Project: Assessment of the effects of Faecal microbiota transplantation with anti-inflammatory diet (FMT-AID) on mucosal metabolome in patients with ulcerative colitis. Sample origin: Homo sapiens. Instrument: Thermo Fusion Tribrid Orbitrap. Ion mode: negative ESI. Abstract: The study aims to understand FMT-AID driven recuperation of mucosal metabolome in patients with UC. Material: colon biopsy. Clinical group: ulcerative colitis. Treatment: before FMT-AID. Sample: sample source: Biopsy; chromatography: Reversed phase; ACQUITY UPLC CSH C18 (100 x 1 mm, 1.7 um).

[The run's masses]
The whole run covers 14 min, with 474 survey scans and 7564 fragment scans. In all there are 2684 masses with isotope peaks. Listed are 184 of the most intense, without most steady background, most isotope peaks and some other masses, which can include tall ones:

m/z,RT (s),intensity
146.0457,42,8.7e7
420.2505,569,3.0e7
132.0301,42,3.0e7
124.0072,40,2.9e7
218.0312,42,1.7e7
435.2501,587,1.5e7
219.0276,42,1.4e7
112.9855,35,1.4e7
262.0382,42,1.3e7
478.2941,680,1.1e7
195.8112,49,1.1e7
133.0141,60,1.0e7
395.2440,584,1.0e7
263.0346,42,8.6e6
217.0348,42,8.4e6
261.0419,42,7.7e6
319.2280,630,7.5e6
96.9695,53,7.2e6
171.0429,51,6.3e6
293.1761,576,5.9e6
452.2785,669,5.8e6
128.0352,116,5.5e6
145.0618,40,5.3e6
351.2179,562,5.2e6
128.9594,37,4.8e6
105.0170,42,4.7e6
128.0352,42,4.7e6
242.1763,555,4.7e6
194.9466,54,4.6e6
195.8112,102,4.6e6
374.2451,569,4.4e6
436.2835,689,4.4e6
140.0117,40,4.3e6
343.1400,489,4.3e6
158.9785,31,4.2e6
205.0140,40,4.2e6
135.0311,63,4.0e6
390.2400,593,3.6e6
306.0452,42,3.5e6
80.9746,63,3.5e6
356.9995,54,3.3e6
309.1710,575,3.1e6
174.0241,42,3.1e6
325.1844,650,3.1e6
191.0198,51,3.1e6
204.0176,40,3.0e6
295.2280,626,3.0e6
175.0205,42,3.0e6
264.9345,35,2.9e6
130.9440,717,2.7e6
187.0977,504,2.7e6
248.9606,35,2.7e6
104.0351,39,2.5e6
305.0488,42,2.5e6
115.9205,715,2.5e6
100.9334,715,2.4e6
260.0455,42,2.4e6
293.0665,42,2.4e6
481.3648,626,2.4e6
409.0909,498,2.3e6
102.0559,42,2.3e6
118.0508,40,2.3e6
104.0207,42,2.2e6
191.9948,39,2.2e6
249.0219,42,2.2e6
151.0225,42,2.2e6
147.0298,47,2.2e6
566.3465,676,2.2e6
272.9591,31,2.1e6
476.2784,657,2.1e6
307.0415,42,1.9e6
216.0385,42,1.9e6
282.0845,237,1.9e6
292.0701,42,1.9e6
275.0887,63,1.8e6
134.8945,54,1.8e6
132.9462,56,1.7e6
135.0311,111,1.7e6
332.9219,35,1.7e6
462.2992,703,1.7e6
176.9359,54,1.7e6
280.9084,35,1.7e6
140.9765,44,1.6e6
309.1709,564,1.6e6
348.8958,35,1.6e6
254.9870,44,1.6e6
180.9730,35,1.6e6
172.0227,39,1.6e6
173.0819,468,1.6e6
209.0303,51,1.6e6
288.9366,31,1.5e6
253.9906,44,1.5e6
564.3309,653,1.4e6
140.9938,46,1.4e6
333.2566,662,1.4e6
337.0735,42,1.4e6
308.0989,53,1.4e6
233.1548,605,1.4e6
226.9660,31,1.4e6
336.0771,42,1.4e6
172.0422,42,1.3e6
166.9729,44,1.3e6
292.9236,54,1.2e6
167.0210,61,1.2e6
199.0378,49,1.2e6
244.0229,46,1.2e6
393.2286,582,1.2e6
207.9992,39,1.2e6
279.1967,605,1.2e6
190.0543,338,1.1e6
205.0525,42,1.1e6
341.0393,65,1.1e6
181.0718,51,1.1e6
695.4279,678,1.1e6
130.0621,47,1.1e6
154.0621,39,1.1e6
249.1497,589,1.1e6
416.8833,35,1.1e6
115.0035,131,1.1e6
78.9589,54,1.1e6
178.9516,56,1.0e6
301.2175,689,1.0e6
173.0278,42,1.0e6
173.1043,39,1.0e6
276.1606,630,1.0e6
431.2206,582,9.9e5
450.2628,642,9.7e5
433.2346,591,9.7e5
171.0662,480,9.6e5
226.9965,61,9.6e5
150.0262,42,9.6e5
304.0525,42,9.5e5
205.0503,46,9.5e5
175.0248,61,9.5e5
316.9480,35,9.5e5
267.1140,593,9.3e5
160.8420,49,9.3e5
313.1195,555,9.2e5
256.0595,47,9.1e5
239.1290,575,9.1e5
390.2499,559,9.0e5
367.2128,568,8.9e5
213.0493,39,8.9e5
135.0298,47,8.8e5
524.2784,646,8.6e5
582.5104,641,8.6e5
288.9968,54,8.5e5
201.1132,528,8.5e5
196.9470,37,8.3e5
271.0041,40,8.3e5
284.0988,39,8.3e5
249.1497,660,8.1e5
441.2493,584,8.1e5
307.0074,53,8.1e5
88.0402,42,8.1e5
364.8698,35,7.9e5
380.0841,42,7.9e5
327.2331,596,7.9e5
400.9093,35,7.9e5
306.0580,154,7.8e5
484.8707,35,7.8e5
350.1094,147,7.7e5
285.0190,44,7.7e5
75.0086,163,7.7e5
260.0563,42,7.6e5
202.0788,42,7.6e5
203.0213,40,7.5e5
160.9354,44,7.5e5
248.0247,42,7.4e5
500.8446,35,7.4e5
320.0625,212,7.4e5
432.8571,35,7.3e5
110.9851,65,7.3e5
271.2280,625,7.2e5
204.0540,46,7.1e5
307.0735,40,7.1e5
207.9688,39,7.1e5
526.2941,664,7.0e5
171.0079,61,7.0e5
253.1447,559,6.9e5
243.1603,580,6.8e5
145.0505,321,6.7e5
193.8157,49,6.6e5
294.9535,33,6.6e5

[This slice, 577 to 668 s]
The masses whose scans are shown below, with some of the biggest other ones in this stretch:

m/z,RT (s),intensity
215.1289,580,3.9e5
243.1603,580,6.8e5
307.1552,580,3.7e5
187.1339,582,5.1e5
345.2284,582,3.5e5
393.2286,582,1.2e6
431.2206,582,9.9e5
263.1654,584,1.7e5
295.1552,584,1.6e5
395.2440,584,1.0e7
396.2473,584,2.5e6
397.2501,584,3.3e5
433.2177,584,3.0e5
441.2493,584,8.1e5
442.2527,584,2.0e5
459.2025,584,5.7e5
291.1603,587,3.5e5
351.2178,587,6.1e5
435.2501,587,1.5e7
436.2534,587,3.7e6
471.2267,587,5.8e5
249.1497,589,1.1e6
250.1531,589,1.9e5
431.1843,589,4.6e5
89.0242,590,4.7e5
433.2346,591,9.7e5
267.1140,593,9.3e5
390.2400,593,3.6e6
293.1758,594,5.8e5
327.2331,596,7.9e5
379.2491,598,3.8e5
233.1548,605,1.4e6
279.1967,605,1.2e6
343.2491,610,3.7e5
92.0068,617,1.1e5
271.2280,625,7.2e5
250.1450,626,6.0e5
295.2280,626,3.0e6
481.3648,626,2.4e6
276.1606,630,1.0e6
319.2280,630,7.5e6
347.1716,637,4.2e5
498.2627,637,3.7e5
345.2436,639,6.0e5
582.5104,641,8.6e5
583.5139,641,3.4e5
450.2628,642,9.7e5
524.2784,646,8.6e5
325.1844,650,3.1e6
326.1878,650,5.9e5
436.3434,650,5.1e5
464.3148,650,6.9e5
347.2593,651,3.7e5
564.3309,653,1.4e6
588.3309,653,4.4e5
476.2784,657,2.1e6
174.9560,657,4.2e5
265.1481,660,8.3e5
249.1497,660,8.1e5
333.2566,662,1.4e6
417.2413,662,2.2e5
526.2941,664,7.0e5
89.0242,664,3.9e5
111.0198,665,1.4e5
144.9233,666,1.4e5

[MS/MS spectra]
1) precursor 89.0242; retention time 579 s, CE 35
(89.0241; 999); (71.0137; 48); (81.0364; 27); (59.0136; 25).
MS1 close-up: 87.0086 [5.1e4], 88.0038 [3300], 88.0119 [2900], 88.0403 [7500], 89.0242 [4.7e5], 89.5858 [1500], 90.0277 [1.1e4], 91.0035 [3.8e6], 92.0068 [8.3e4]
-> Ion formula probably C3H5O3-.
Fragment ions:
89.0241 C3H5O3- (precursor)
71.0137 C3H3O2-
59.0136 C2H3O2-
Chance of each structure for C3H6O3 [M-H]-:
2-(hydroxymethyl)oxiran-2-ol, OCC1(O)CO1: 0.15
other: 0.85

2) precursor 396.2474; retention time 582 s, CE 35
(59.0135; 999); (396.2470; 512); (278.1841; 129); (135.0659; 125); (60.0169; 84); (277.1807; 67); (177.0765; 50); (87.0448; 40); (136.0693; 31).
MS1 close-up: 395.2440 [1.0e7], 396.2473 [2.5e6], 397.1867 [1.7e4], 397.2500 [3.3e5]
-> Tentatively CC(C)(C)c1cc(CCC(=O)OCC(CO)(CO)CO)cc(C(C)(C)C)c1O (C22H36O6, [M-H]-). The selected precursor is its M+1 isotope peak.

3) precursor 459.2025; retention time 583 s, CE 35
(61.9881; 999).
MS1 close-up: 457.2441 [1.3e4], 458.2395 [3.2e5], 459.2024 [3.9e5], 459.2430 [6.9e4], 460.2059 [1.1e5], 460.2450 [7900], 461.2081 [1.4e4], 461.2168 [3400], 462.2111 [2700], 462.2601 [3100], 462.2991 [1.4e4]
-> Ion formula probably C25H31O8-. A better scan would help confirm this. Much of the strong signal is not assigned to this ion.

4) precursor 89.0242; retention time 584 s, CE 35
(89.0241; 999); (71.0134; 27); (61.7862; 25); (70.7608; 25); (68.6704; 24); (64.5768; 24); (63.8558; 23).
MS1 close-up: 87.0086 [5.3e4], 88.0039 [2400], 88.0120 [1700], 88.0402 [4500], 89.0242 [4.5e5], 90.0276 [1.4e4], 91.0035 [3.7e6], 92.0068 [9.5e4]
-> Composition C3H5O3-; not identified further. A better scan would help confirm this.

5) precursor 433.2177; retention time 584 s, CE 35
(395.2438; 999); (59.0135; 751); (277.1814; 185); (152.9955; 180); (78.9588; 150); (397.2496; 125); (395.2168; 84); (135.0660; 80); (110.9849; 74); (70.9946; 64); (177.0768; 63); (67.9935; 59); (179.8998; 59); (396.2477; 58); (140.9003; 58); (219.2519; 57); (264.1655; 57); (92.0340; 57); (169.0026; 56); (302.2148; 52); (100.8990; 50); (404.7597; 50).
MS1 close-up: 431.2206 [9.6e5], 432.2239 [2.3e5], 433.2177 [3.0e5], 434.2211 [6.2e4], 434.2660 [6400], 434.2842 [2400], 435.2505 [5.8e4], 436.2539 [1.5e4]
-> Ion formula probably C22H36ClO6-. The selected precursor is its M+2 isotope peak.

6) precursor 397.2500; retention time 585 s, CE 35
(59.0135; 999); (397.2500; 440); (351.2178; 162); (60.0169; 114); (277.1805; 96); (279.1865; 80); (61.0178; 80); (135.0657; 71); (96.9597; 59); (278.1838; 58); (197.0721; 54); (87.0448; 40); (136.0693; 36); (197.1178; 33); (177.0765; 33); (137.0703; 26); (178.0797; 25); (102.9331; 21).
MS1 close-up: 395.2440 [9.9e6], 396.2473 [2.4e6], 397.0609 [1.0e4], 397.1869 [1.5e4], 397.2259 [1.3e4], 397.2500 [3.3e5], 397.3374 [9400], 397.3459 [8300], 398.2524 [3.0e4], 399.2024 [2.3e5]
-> Tentative formulas, best first: C24H33N2O3- 0.46. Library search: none.

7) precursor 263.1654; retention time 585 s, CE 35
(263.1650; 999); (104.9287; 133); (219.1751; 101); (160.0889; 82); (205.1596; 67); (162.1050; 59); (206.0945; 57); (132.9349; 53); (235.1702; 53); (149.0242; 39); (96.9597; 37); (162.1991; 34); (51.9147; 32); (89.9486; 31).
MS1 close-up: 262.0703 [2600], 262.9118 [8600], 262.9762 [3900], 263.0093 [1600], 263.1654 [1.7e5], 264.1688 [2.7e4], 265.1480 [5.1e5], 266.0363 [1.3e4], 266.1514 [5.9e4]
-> C16H23O3-; most likely C16H24O3 as [M-H]-. No structure assigned.
Fragment ions:
263.1650 C16H23O3- (precursor)
235.1702 C15H23O2-
219.1751 C15H23O-
206.0945 C12H14O3-•
205.1596 C14H21O-
162.1050 C11H14O-•
160.0889 C11H12O-•
149.0242 C8H5O3-
Chance of each structure for C16H24O3 [M-H]-:
2-(3,5-ditert-butyl-4-hydroxyphenyl)acetic acid, CC(C)(C)c1cc(CC(=O)O)cc(C(C)(C)C)c1O: 0.18
(3,5-ditert-butylphenyl)methyl hydrogen carbonate, CC(C)(C)c1cc(COC(=O)O)cc(C(C)(C)C)c1: 0.03
other: 0.79

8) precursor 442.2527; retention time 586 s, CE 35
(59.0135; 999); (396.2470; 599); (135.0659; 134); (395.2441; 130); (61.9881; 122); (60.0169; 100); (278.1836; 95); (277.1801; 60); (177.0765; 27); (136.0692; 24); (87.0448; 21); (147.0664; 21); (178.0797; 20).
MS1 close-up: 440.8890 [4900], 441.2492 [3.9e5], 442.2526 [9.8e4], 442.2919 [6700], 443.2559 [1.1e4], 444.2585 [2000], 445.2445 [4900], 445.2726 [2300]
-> Composition C23H37O8-; not identified further. The selected precursor is its M+1 isotope peak.

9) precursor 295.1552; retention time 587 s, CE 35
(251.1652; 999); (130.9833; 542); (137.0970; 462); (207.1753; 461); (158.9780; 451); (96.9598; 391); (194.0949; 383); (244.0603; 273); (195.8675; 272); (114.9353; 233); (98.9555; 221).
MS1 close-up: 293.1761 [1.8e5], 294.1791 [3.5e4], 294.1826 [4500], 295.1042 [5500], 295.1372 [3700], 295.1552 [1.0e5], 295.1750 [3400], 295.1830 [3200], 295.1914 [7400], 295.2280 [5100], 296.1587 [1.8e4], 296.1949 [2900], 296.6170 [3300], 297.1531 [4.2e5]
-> Ion formula probably C16H23O5-. Much of the strong signal is not assigned to this ion.

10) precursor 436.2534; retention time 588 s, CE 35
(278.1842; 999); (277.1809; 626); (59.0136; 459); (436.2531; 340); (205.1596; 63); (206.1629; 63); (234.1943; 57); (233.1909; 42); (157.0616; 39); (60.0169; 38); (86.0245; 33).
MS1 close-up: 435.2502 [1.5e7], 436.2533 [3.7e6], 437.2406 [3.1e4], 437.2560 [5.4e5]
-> C23H35N2O6-; most likely C23H36N2O6 as [M-H]-. No structure assigned. Class: Carboxylic acids and derivatives. The selected precursor is its M+1 isotope peak.

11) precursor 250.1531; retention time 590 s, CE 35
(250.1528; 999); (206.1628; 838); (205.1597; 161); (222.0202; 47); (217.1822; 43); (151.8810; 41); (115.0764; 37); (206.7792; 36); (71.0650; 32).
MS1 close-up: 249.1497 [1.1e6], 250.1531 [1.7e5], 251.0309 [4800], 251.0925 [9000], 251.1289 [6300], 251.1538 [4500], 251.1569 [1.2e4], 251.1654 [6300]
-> Ion formula probably C15H21O3-. The selected precursor is its M+1 isotope peak.

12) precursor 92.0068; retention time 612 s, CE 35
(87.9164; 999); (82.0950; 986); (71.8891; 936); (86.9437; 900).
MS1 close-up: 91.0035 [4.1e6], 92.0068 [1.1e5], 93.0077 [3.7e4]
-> Likely inorganic or metal-containing ion.

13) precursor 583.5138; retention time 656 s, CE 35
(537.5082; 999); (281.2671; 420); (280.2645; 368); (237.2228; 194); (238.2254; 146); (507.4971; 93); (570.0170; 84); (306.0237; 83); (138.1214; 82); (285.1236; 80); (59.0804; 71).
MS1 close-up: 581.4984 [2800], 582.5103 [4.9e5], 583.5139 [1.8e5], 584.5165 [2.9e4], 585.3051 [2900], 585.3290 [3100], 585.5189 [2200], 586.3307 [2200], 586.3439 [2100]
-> Composition C35H68NO5-; not identified further. The selected precursor is its M+1 isotope peak.

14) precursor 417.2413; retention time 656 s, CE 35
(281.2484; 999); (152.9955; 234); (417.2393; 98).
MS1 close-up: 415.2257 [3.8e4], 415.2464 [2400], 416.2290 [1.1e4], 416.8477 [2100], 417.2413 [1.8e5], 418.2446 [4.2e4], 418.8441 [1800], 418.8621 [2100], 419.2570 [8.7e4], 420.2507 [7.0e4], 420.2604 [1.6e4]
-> Tentatively CPA(18:1(9Z)/0:0), CCCCCCCCC=CCCCCCCCC(=O)OCC1COP(=O)(O)O1 or a related isomer (C21H39O6P, [M-H]-). Class: Glycerophospholipids.
Fragment ions:
417.2393 C21H38O6P- (precursor)
281.2484 C18H33O2-
152.9955 C3H6O5P-

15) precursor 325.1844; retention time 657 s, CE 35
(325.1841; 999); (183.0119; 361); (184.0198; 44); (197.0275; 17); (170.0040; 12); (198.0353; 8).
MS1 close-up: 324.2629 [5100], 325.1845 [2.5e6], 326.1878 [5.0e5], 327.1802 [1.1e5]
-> Tentatively 4-dodecan-6-ylbenzenesulfonic acid, CCCCCCC(CCCCC)c1ccc(S(=O)(=O)O)cc1 or a related isomer (C18H30O3S, [M-H]-). Class: Benzene and substituted derivatives.
Fragment ions:
325.1841 C18H29O3S- (precursor)
197.0275 C9H9O3S-
184.0198 C8H8O3S-•
183.0119 C8H7O3S-

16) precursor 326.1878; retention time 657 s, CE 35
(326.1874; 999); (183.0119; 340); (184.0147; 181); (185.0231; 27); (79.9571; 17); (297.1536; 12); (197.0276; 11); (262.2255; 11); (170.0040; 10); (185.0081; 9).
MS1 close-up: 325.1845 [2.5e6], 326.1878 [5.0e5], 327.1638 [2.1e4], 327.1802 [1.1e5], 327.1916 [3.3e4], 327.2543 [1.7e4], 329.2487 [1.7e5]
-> Tentatively 4-dodecan-6-ylbenzenesulfonic acid, CCCCCCC(CCCCC)c1ccc(S(=O)(=O)O)cc1 or a related isomer (C18H30O3S, [M-H]-). Class: Benzene and substituted derivatives. The selected precursor is its M+1 isotope peak.

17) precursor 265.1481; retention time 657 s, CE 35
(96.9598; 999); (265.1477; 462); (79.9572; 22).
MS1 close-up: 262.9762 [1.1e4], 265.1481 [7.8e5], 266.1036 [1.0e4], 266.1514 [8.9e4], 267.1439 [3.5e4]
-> [M-H]- of C12H26O4S; probably Dodecyl sulfate, CCCCCCCCCCCCOS(=O)(=O)O or a near isomer. Class: Organic sulfuric acids and derivatives.
Fragment ions:
265.1477 C12H25O4S- (precursor)
96.9598 HO4S-

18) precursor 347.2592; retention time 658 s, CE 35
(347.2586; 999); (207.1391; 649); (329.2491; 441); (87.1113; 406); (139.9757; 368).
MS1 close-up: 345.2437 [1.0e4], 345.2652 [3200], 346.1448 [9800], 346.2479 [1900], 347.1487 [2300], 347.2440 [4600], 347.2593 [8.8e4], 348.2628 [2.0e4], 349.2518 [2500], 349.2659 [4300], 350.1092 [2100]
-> Tentatively the lipid FA 22:4;O (C22H36O3, [M-H]-).

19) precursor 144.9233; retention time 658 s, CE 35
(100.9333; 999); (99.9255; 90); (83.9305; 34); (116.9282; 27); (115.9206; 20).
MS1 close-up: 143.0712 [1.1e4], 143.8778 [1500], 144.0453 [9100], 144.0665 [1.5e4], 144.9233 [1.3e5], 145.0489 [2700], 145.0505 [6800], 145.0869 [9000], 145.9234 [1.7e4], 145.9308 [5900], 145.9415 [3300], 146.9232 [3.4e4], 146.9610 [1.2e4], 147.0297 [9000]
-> Likely inorganic or metal-containing ion.

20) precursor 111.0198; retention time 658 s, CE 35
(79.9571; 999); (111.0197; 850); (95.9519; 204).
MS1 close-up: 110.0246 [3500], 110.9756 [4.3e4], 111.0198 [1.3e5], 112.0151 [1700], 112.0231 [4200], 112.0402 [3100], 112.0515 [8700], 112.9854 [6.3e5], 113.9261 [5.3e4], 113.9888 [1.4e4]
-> Likely inorganic or metal-containing ion. A better scan would help confirm this.

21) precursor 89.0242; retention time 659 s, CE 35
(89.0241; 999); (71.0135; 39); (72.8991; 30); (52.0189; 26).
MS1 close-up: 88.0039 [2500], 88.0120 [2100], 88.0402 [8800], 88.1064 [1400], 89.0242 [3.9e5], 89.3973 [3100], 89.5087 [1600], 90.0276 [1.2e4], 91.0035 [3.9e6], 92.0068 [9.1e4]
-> Ion formula probably C3H5O3-.

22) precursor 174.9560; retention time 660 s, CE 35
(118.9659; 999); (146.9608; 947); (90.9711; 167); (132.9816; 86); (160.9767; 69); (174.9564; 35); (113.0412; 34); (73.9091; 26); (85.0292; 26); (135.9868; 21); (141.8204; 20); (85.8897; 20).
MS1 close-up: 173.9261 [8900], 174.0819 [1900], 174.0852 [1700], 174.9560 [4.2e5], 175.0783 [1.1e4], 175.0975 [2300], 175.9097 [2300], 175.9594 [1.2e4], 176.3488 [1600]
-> Probably not a sample metabolite as such: calcium adduct ion, CaC3H3O6-.

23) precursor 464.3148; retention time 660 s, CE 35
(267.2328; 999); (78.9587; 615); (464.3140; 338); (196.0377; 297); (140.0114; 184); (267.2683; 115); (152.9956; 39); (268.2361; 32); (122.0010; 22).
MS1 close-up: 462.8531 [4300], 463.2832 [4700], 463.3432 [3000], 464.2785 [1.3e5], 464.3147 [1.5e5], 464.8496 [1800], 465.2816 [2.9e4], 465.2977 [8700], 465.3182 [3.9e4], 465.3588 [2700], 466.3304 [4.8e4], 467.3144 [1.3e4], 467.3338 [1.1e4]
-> C23H47NO6P-; most likely C23H48NO6P as [M-H]-. No structure assigned. Class: Glycerophospholipids.
Fragment ions:
464.3140 C23H47NO6P- (precursor)
267.2683 C18H35O-
267.2328 C17H31O2-
196.0377 C5H11NO5P-
140.0114 C2H7NO4P-
78.9587 O3P-

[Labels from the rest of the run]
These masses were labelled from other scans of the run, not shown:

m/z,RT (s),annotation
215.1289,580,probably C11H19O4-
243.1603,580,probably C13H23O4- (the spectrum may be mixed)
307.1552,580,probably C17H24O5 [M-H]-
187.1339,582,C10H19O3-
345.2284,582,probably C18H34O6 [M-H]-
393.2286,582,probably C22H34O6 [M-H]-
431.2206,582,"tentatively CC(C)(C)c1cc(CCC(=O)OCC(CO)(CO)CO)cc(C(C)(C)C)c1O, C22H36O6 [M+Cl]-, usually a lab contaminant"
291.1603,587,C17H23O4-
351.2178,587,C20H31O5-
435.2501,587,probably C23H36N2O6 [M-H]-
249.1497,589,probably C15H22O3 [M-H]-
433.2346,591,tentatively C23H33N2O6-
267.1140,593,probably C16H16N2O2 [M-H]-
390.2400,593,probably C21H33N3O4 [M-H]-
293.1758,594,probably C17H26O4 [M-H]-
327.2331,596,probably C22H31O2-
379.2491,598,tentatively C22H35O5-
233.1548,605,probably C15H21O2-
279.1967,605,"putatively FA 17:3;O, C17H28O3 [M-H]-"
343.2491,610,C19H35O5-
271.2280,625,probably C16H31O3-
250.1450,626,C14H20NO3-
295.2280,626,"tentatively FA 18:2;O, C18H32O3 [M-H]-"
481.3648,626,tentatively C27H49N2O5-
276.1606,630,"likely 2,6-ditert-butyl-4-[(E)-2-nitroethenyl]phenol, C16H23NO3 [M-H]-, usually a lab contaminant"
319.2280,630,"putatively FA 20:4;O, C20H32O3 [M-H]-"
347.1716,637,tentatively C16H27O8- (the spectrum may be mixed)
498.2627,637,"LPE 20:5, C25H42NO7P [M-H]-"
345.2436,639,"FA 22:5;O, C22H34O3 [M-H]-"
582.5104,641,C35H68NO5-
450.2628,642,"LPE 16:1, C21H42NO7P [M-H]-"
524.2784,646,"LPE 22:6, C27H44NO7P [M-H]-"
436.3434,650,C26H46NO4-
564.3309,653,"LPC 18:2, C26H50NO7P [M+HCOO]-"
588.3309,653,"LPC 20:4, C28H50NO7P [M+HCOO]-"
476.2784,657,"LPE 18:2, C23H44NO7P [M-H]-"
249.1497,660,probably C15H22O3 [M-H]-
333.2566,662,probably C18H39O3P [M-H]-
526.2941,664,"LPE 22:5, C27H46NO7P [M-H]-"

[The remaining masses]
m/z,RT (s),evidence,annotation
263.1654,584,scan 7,probably C16H24O3 [M-H]-
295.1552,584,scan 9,tentatively C16H23O5- (the spectrum may be mixed)
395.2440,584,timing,"probably [M-H]- of the molecule that gives 431.2206 (C22H36O6), usually a lab contaminant"
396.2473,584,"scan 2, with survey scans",probably an isotope peak of 395.2440
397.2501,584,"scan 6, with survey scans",probably an isotope peak of 395.2440
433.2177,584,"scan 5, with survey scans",probably an isotope peak of 431.2206
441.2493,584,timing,"probably [M+HCOO]- of the molecule that gives 431.2206 (C22H36O6), usually a lab contaminant"
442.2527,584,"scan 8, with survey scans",probably an isotope peak of 441.2493
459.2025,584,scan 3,tentatively C25H31O8- (the spectrum may be mixed)
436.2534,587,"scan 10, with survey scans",probably an isotope peak of 435.2501
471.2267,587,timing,probably [M+Cl]- of the molecule that gives 435.2501 (C23H36N2O6)
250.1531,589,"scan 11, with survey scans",probably an isotope peak of 249.1497
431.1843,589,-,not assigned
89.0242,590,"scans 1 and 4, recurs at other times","tentatively C3H5O3- (perhaps background, or a peak's tail)"
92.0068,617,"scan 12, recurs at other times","probably an inorganic or metal-containing ion (perhaps background, or a peak's tail)"
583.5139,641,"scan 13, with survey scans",probably an isotope peak of 582.5104
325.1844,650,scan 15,"tentatively 4-dodecan-6-ylbenzenesulfonic acid or an isomer, C18H30O3S [M-H]-, usually a lab contaminant"
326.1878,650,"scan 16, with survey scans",probably an isotope peak of 325.1844
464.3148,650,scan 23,probably C23H48NO6P [M-H]-
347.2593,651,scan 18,"tentatively FA 22:4;O, C22H36O3 [M-H]-"
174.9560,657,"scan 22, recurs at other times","probably a calcium adduct ion (perhaps background, or a peak's tail)"
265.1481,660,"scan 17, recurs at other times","likely Dodecyl sulfate or an isomer, C12H26O4S [M-H]-, usually a lab contaminant (perhaps background, or a peak's tail)"
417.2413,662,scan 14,"tentatively CPA(18:1(9Z)/0:0) or an isomer, C21H39O6P [M-H]-"
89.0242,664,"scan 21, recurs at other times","tentatively C3H5O3- (perhaps background, or a peak's tail)"
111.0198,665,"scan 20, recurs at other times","probably an inorganic or metal-containing ion (perhaps background, or a peak's tail)"
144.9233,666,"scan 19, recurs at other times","probably an inorganic or metal-containing ion (perhaps background, or a peak's tail)"

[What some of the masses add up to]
- At 582 s, 3 masses probably come from one molecule, tentatively CC(C)(C)c1cc(CCC(=O)OCC(CO)(CO)CO)cc(C(C)(C)C)c1O (C22H36O6), usually a lab contaminant: 431.2206 [M+Cl]-, 395.2440 [M-H]- and 441.2493 [M+HCOO]-.
- At 587 s, 2 masses probably come from one molecule, C23H36N2O6: 435.2501 [M-H]- and 471.2267 [M+Cl]-.